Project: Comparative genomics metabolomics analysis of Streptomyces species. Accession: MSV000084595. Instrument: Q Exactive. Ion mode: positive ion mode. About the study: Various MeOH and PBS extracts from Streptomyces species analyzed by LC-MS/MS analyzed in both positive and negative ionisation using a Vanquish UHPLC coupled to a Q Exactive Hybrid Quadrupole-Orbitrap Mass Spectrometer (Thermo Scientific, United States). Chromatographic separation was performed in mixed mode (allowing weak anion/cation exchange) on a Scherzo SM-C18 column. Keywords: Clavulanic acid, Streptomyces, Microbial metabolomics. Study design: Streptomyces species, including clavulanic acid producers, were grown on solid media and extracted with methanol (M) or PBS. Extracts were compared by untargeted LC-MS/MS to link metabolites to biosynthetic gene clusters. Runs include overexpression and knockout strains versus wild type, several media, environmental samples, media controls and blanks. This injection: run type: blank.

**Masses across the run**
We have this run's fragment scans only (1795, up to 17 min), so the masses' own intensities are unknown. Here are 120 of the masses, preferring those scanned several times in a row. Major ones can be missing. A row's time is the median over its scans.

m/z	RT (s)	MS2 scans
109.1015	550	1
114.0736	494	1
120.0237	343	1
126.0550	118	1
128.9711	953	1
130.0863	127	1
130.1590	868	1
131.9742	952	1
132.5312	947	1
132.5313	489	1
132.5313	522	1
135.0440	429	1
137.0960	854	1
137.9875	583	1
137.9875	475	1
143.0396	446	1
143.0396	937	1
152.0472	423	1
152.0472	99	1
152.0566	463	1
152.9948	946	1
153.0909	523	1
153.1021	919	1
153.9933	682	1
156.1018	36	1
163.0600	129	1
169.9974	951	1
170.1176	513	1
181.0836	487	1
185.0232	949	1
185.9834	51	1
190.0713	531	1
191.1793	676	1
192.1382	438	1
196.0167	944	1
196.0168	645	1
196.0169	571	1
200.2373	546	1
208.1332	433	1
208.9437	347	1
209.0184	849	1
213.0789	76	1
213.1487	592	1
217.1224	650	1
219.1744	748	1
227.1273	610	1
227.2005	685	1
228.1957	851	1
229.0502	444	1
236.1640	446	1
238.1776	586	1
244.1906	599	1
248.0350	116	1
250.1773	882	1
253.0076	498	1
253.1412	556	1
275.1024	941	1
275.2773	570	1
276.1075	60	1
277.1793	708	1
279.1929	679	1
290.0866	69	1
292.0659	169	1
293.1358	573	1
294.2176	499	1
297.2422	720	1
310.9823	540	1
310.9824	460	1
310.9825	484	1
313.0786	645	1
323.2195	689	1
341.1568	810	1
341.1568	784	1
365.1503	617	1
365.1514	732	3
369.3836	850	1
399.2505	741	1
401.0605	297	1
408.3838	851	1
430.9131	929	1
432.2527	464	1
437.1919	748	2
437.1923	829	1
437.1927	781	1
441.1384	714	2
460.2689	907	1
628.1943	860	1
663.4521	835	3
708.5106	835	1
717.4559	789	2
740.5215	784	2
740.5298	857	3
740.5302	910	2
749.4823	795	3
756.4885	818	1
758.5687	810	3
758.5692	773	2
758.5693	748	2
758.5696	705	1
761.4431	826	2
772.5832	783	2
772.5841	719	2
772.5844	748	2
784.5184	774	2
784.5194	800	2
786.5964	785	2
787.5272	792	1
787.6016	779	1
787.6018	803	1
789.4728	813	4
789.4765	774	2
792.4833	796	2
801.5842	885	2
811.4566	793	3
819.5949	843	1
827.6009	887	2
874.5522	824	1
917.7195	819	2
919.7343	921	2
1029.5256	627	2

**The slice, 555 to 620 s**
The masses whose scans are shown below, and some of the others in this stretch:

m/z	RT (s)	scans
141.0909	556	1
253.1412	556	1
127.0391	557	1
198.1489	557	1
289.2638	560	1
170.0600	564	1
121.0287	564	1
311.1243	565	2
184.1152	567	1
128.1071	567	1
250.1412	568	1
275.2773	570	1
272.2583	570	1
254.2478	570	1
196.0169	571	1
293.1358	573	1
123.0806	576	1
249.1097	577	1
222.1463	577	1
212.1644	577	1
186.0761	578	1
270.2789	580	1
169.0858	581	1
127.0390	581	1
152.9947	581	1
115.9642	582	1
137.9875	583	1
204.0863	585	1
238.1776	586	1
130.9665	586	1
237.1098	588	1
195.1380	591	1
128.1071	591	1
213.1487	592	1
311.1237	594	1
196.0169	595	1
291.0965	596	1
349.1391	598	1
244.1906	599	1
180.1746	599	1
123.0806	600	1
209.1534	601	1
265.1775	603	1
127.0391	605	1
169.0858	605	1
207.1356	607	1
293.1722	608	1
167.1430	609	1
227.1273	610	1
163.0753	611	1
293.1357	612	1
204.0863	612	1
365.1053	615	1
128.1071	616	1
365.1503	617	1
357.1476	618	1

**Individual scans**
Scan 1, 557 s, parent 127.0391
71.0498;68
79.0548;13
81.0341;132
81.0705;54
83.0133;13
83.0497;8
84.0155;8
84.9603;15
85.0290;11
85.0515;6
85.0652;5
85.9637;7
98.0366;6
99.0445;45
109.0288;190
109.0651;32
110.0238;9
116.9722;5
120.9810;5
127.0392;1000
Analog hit: 3,4-dihydroxyphenylglycol | OCC(O)c1ccc(O)c(O)c1 | [M+H-H2O]+ | delta -26.0157 | -C2H2. Ion formula C6H7O3+. Treat the relationship as a lead only.
Peak assignments:
m/z 71.0498 C4H7O+ loss of C2O2
m/z 81.0341 C5H5O+ loss of CH2O2
m/z 83.0133 C4H3O2+ loss of C2H4O
m/z 83.0497 C5H7O+ loss of CO2
m/z 85.0290 C4H5O2+ loss of C2H2O
m/z 99.0445 C5H7O2+ loss of CO
m/z 109.0288 C6H5O2+ loss of H2O
m/z 127.0392 C6H7O3+ precursor

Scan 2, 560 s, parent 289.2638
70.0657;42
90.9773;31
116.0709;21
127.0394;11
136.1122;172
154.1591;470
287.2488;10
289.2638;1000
Composition C19H33N2+; not identified further. (p = 0.99).
Peak assignments:
m/z 70.0657 C4H8N+
m/z 136.1122 C9H14N+
m/z 154.1591 C10H20N+
m/z 289.2638 C19H33N2+ precursor

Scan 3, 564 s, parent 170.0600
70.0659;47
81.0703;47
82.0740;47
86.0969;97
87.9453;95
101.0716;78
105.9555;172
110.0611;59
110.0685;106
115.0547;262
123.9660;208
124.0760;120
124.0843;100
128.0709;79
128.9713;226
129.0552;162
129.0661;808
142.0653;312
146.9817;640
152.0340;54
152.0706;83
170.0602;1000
Composition C11H8NO+; not identified further. This scan alone may not settle the call. Much of the strong signal is not assigned to this ion.

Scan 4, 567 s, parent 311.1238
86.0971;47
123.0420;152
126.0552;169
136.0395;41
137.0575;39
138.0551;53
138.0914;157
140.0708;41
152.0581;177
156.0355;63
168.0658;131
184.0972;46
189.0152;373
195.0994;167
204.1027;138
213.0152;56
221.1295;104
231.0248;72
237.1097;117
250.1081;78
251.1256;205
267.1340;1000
C14H19N2O6+ fits the precursor's mass; [M+H]+ of C14H18N2O6. Structure not assigned.
Peak assignments:
m/z 86.0971 C5H12N+
m/z 126.0552 C6H8NO2+
m/z 136.0395 C7H6NO2+
m/z 138.0551 C7H8NO2+
m/z 138.0914 C8H12NO+
m/z 140.0708 C7H10NO2+
m/z 152.0581 C7H8N2O2+•
m/z 168.0658 C8H10NO3+
m/z 184.0972 C9H14NO3+
m/z 189.0152 C5H5N2O6+
m/z 204.1027 C12H14NO2+
m/z 213.0152 C7H5N2O6+ loss of C7H14
m/z 221.1295 C12H17N2O2+ loss of C2H2O4
m/z 250.1081 C13H16NO4+ loss of CH3NO2
m/z 267.1340 C13H19N2O4+ loss of CO2

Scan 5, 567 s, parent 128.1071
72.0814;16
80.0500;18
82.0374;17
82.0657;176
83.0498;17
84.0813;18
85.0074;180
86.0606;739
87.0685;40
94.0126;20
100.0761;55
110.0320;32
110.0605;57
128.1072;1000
Composition C7H14NO+; not identified further. (p = 0.95).
Peak assignments:
m/z 82.0657 C5H8N+ loss of C2H6O
m/z 86.0606 C4H8NO+ loss of C3H6
m/z 100.0761 C5H10NO+ loss of C2H4
m/z 128.1072 C7H14NO+ precursor

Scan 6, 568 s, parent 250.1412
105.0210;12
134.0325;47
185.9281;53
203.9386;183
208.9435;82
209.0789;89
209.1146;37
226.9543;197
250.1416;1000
Reads as inorganic or metal-containing ion. (p = 0.80)

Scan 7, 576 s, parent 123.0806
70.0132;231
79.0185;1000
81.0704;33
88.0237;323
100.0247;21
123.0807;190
Likely formula C8H10O ([M+H]+, ion C8H11O+). (p = 0.96).
Peak assignments:
m/z 79.0185 C5H3O+ loss of C3H8
m/z 123.0807 C8H11O+ precursor

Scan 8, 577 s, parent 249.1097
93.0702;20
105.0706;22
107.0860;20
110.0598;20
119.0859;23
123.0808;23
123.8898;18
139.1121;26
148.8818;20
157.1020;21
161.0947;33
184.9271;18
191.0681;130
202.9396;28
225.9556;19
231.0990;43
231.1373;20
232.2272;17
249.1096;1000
Composition C12H18NaO4+; not identified further. (p = 0.91).
Peak assignments:
m/z 93.0702 C7H9+
m/z 105.0706 C8H9+
m/z 107.0860 C8H11+
m/z 119.0859 C9H11+
m/z 123.0808 C8H11O+
m/z 139.1121 C9H15O+
m/z 157.1020 C12H13+
m/z 161.0947 C9H14NaO+ loss of C3H4O3
m/z 191.0681 C9H12NaO3+ loss of C3H6O
m/z 249.1096 C12H18NaO4+ precursor

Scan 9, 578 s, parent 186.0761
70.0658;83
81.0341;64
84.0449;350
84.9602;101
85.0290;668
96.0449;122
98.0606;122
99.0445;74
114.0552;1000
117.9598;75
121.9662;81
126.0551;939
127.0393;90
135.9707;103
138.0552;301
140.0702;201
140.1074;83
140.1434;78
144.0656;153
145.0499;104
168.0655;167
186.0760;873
Composition C8H12NO4+; not identified further. (p = 1.00).
Peak assignments:
m/z 70.0658 C4H8N+
m/z 81.0341 C5H5O+
m/z 84.0449 C4H6NO+
m/z 85.0290 C4H5O2+
m/z 96.0449 C5H6NO+ loss of C3H6O3
m/z 98.0606 C5H8NO+ loss of C3H4O3
m/z 99.0445 C5H7O2+ loss of C3H5NO2
m/z 114.0552 C5H8NO2+ loss of C3H4O2
m/z 126.0551 C6H8NO2+ loss of C2H4O2
m/z 127.0393 C6H7O3+ loss of C2H5NO
m/z 138.0552 C7H8NO2+ loss of CH4O2
m/z 140.0702 C7H10NO2+ loss of CH2O2
m/z 144.0656 C6H10NO3+ loss of C2H2O
m/z 145.0499 C6H9O4+ loss of C2H3N
m/z 168.0655 C8H10NO3+ loss of H2O
m/z 186.0760 C8H12NO4+ precursor

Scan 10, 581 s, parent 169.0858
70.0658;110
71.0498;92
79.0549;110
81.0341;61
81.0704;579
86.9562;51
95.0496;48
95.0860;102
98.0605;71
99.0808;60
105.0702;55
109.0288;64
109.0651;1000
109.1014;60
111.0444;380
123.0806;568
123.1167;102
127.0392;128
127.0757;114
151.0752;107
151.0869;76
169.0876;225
Formula C9H12O3 ([M+H]+), rings plus double bonds: 4. No structure assigned.
Peak assignments:
m/z 71.0498 C4H7O+ loss of C5H6O2
m/z 79.0549 C6H7+ loss of C3H6O3
m/z 81.0341 C5H5O+ loss of C4H8O2
m/z 81.0704 C6H9+ loss of C3H4O3
m/z 95.0496 C6H7O+ loss of C3H6O2
m/z 95.0860 C7H11+ loss of C2H2O3
m/z 99.0808 C6H11O+ loss of C3H2O2
m/z 105.0702 C8H9+ loss of CH2O2 + H2O
m/z 109.0288 C6H5O2+ loss of C3H8O
m/z 109.0651 C7H9O+ loss of C2H4O2
m/z 111.0444 C6H7O2+ loss of C3H6O
m/z 123.0806 C8H11O+ loss of CH2O2
m/z 127.0392 C6H7O3+ loss of C3H6
m/z 127.0757 C7H11O2+ loss of C2H2O
m/z 151.0752 C9H11O2+ loss of H2O
m/z 169.0876 C9H13O3+ precursor

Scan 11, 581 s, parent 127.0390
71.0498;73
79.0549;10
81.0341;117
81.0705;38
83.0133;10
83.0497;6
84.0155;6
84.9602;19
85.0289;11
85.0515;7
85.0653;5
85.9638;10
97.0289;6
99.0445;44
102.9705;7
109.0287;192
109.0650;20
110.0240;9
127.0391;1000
Level 3: related to the [M+H-H2O]+ ion of 3,4-dihydroxyphenylglycol, OCC(O)c1ccc(O)c(O)c1, with -C2H2 (-26.0157 Da). Ion formula C6H7O3+. The formula is firmer than the structure.
Peak assignments:
m/z 71.0498 C4H7O+ loss of C2O2
m/z 81.0341 C5H5O+ loss of CH2O2
m/z 83.0133 C4H3O2+ loss of C2H4O
m/z 83.0497 C5H7O+ loss of CO2
m/z 85.0289 C4H5O2+ loss of C2H2O
m/z 97.0289 C5H5O2+ loss of CH2O
m/z 99.0445 C5H7O2+ loss of CO
m/z 109.0287 C6H5O2+ loss of H2O
m/z 127.0391 C6H7O3+ precursor

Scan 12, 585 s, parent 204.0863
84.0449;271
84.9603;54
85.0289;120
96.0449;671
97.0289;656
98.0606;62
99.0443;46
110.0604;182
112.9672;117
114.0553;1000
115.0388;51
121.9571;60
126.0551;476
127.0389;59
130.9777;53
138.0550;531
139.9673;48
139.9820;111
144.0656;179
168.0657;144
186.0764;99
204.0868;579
Composition C8H14NO5+; not identified further. (p = 1.00). Class: Organooxygen compounds.
Peak assignments:
m/z 84.0449 C4H6NO+
m/z 85.0289 C4H5O2+
m/z 96.0449 C5H6NO+
m/z 97.0289 C5H5O2+
m/z 98.0606 C5H8NO+
m/z 99.0443 C5H7O2+
m/z 110.0604 C6H8NO+ loss of C2H6O4
m/z 114.0553 C5H8NO2+ loss of C3H6O3
m/z 115.0388 C5H7O3+ loss of C3H7NO2
m/z 126.0551 C6H8NO2+ loss of C2H6O3
m/z 127.0389 C6H7O3+ loss of C2H7NO2
m/z 138.0550 C7H8NO2+
m/z 144.0656 C6H10NO3+ loss of C2H4O2
m/z 168.0657 C8H10NO3+ loss of 2 H2O
m/z 186.0764 C8H12NO4+ loss of H2O
m/z 204.0868 C8H14NO5+ precursor

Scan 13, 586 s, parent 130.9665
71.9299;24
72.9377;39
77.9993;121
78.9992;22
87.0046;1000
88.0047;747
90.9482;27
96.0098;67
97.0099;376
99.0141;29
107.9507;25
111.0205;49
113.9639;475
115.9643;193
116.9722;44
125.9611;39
Reads as iron adduct ion (FeC2H5NO2+). (p = 0.97)

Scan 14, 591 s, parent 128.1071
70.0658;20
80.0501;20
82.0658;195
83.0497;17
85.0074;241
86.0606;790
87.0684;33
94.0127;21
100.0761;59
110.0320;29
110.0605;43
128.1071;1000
Composition C7H14NO+; not identified further. (p = 0.95).
Peak assignments:
m/z 82.0658 C5H8N+ loss of C2H6O
m/z 86.0606 C4H8NO+ loss of C3H6
m/z 100.0761 C5H10NO+ loss of C2H4
m/z 128.1071 C7H14NO+ precursor

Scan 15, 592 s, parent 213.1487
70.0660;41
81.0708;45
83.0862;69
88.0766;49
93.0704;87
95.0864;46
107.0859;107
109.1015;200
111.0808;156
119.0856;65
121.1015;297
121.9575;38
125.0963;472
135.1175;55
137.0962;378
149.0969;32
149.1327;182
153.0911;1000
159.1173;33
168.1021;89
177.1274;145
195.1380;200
Likely formula C12H20O3 ([M+H]+, ion C12H21O3+). (p = 0.92).
Peak assignments:
m/z 81.0708 C6H9+
m/z 83.0862 C6H11+
m/z 93.0704 C7H9+
m/z 95.0864 C7H11+
m/z 107.0859 C8H11+
m/z 109.1015 C8H13+
m/z 111.0808 C7H11O+
m/z 119.0856 C9H11+
m/z 121.1015 C9H13+ loss of C3H8O3
m/z 125.0963 C8H13O+ loss of C4H8O2
m/z 135.1175 C10H15+ loss of C2H6O3
m/z 137.0962 C9H13O+ loss of C3H8O2
m/z 149.1327 C11H17+ loss of CH2O2 + H2O
m/z 153.0911 C9H13O2+ loss of C3H8O
m/z 177.1274 C12H17O+ loss of 2 H2O
m/z 195.1380 C12H19O2+ loss of H2O

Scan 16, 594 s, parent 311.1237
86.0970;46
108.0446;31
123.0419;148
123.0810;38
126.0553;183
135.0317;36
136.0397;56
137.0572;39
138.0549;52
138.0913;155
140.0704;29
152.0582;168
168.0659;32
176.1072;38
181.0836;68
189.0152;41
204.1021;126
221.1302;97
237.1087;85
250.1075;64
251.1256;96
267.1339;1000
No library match. Candidate ion formulas, none certain: C14H19N2O6+, score 0.53. The first would be C14H18N2O6 as [M+H]+. Assuming C14H19N2O6+: assigned ions: 267.1339 C13H19N2O4+, 250.1075 C13H16NO4+, 221.1302 C12H17N2O2+, 204.1021 C12H14NO2+, 189.0152 C5H5N2O6+, 138.0913 C8H12NO+, 138.0549 C7H8NO2+, 136.0397 C7H6NO2+, 126.0553 C6H8NO2+, 86.0970 C5H12N+. Neutral losses: CO2 to 267.1339.

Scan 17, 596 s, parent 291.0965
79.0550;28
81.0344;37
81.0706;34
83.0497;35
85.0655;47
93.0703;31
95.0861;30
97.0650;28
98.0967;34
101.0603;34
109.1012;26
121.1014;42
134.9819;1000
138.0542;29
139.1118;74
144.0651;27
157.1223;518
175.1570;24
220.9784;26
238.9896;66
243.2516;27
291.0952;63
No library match. Candidate ion formulas, none certain: C10H21NaO6P+, score 0.11.

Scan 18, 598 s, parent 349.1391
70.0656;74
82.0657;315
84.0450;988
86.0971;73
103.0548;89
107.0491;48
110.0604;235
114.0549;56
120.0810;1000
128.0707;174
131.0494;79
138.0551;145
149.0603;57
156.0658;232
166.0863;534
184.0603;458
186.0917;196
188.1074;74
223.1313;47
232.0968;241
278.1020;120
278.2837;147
Likely formula C17H20N2O6 ([M+H]+, ion C17H21N2O6+). (p = 0.92). Class: Carboxylic acids and derivatives.
Peak assignments:
m/z 70.0656 C4H8N+
m/z 82.0657 C5H8N+
m/z 84.0450 C4H6NO+
m/z 86.0971 C5H12N+
m/z 103.0548 C8H7+
m/z 107.0491 C7H7O+
m/z 110.0604 C6H8NO+
m/z 114.0549 C5H8NO2+
m/z 120.0810 C8H10N+
m/z 128.0707 C6H10NO2+
m/z 131.0494 C9H7O+
m/z 138.0551 C7H8NO2+
m/z 149.0603 C9H9O2+
m/z 156.0658 C7H10NO3+
m/z 166.0863 C9H12NO2+
m/z 184.0603 C8H10NO4+
m/z 186.0917 C12H12NO+
m/z 188.1074 C12H14NO+
m/z 232.0968 C13H14NO3+
Structure candidates for C17H20N2O6 [M+H]+, most likely first:
C=CC(=O)NC(CCC(=O)NC(Cc1ccccc1)C(=O)O)C(=O)O (in silico), p=11%
none of these, p=89%

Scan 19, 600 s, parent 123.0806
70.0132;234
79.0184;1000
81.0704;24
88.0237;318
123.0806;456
Likely formula C8H10O ([M+H]+, ion C8H11O+). (p = 0.96).
Peak assignments:
m/z 79.0184 C5H3O+ loss of C3H8
m/z 123.0806 C8H11O+ precursor

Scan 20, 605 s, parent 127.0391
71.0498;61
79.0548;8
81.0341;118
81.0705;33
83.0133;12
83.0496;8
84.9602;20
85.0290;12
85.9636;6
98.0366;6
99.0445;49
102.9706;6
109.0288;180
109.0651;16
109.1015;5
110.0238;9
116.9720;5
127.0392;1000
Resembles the [M+H-H2O]+ spectrum of 3,4-dihydroxyphenylglycol (OCC(O)c1ccc(O)c(O)c1, m/z 153.0546); the precursor differs by -C2H2. Ion formula C6H7O3+. Treat the relationship as a lead only.
Peak assignments:
m/z 71.0498 C4H7O+ loss of C2O2
m/z 81.0341 C5H5O+ loss of CH2O2
m/z 83.0133 C4H3O2+ loss of C2H4O
m/z 83.0496 C5H7O+ loss of CO2
m/z 85.0290 C4H5O2+ loss of C2H2O
m/z 99.0445 C5H7O2+ loss of CO
m/z 109.0288 C6H5O2+ loss of H2O
m/z 127.0392 C6H7O3+ precursor

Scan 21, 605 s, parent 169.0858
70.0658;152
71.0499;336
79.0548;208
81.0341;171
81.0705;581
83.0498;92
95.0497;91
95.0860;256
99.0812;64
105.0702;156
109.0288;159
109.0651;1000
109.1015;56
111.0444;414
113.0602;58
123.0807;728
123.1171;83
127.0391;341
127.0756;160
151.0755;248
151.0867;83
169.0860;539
Ion C9H13O3+; neutral C9H12O3, RDBE 4; structure open.
Peak assignments:
m/z 71.0499 C4H7O+ loss of C5H6O2
m/z 79.0548 C6H7+ loss of C3H6O3
m/z 81.0341 C5H5O+ loss of C4H8O2
m/z 81.0705 C6H9+ loss of C3H4O3
m/z 83.0498 C5H7O+ loss of C4H6O2
m/z 95.0497 C6H7O+ loss of C3H6O2
m/z 95.0860 C7H11+ loss of C2H2O3
m/z 99.0812 C6H11O+ loss of C3H2O2
m/z 105.0702 C8H9+ loss of CH2O2 + H2O
m/z 109.0288 C6H5O2+ loss of C3H8O
m/z 109.0651 C7H9O+ loss of C2H4O2
m/z 111.0444 C6H7O2+ loss of C3H6O
m/z 113.0602 C6H9O2+ loss of C3H4O
m/z 123.0807 C8H11O+ loss of CH2O2
m/z 127.0391 C6H7O3+ loss of C3H6
m/z 127.0756 C7H11O2+ loss of C2H2O
m/z 151.0755 C9H11O2+ loss of H2O
m/z 169.0860 C9H13O3+ precursor

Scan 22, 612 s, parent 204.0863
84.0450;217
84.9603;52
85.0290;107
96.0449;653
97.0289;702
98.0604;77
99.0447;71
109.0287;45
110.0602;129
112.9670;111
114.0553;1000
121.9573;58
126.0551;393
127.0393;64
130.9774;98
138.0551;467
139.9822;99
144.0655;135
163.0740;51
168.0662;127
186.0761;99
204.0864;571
Composition C8H14NO5+; not identified further. (p = 1.00). Class: Organooxygen compounds.
Peak assignments:
m/z 84.0450 C4H6NO+
m/z 85.0290 C4H5O2+
m/z 96.0449 C5H6NO+
m/z 97.0289 C5H5O2+
m/z 98.0604 C5H8NO+
m/z 99.0447 C5H7O2+
m/z 109.0287 C6H5O2+
m/z 110.0602 C6H8NO+ loss of C2H6O4
m/z 114.0553 C5H8NO2+ loss of C3H6O3
m/z 126.0551 C6H8NO2+ loss of C2H6O3
m/z 127.0393 C6H7O3+ loss of C2H7NO2
m/z 138.0551 C7H8NO2+
m/z 144.0655 C6H10NO3+ loss of C2H4O2
m/z 168.0662 C8H10NO3+ loss of 2 H2O
m/z 186.0761 C8H12NO4+ loss of H2O
m/z 204.0864 C8H14NO5+ precursor

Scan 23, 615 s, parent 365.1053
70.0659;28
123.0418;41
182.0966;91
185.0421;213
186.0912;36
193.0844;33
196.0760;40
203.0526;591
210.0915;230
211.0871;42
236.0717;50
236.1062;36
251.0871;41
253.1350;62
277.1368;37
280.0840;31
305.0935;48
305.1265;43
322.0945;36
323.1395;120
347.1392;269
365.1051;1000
Composition C12H22NaO11+; not identified further. (p = 0.96).
Peak assignments:
m/z 123.0418 C5H8NaO2+
m/z 185.0421 C6H10NaO5+
m/z 193.0844 C9H14NaO3+
m/z 203.0526 C6H12NaO6+
m/z 365.1051 C12H22NaO11+ precursor

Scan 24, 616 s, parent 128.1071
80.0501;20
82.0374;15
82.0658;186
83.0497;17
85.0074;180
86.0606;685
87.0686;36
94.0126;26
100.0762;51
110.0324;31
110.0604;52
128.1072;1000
Composition C7H14NO+; not identified further. (p = 0.95).
Peak assignments:
m/z 82.0658 C5H8N+ loss of C2H6O
m/z 86.0606 C4H8NO+ loss of C3H6
m/z 100.0762 C5H10NO+ loss of C2H4
m/z 128.1072 C7H14NO+ precursor

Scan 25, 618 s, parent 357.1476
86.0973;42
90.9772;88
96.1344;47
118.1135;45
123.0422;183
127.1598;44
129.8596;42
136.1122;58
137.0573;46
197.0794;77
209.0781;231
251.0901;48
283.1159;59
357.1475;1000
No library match. No confident formula. Small ions: 136.1122 C9H14N+, 86.0973 C5H12N+. Often a marker: 86.0973 (leucine or isoleucine immonium); isomers are possible.

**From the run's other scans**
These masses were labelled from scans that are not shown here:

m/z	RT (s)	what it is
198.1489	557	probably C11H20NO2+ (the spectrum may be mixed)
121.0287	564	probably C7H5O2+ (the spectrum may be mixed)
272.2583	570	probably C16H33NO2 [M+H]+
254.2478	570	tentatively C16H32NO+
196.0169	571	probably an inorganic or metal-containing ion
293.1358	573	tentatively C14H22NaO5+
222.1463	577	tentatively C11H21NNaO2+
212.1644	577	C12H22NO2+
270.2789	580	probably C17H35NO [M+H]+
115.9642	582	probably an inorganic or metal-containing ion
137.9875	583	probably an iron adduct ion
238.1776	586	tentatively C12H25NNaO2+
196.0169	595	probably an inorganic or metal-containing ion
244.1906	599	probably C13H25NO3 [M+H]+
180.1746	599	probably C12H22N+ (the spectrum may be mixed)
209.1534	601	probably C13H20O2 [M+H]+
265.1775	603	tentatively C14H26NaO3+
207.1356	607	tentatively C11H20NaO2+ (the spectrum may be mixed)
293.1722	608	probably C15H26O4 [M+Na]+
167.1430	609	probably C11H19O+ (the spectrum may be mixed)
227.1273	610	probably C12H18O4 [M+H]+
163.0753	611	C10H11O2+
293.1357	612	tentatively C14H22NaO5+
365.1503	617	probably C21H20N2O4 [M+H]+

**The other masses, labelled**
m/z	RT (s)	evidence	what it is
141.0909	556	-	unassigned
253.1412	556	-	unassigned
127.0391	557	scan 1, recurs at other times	C6H7O3+ (perhaps background, or a peak's tail)
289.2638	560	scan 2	C19H33N2+
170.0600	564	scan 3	probably C11H8NO+ (the spectrum may be mixed)
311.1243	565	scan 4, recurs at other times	probably C14H18N2O6 [M+H]+ (perhaps background, or a peak's tail)
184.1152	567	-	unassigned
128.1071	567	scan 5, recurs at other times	C7H14NO+ (perhaps background, or a peak's tail)
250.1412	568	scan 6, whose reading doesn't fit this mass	unassigned
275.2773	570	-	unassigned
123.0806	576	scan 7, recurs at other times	probably C8H10O [M+H]+ (perhaps background, or a peak's tail)
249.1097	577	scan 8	C12H18NaO4+
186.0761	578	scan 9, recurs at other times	C8H12NO4+ (perhaps background, or a peak's tail)
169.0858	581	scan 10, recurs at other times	probably C9H12O3 [M+H]+ (perhaps background, or a peak's tail)
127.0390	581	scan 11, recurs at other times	C6H7O3+ (perhaps background, or a peak's tail)
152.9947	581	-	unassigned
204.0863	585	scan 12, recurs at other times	C8H14NO5+ (perhaps background, or a peak's tail)
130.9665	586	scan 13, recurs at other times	probably an iron adduct ion (perhaps background, or a peak's tail)
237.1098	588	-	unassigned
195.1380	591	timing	probably [M+H-H2O]+ of the molecule that gives 213.1487 (C12H20O3)
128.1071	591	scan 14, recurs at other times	C7H14NO+ (perhaps background, or a peak's tail)
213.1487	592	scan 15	probably C12H20O3 [M+H]+
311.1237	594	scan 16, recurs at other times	unassigned (perhaps background, or a peak's tail)
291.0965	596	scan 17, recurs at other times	unassigned (perhaps background, or a peak's tail)
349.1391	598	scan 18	probably C17H20N2O6 [M+H]+
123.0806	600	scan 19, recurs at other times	probably C8H10O [M+H]+ (perhaps background, or a peak's tail)
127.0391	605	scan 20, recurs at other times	C6H7O3+ (perhaps background, or a peak's tail)
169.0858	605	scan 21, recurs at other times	C9H13O3+ (perhaps background, or a peak's tail)
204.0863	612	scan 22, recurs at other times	C8H14NO5+ (perhaps background, or a peak's tail)
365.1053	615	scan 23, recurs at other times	C12H22NaO11+ (perhaps background, or a peak's tail)
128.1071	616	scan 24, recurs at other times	C7H14NO+ (perhaps background, or a peak's tail)
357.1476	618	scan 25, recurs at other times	unassigned (perhaps background, or a peak's tail)

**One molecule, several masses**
- At 592 s, 2 masses probably come from one molecule, C12H20O3: 213.1487 [M+H]+ and 195.1380 [M+H-H2O]+.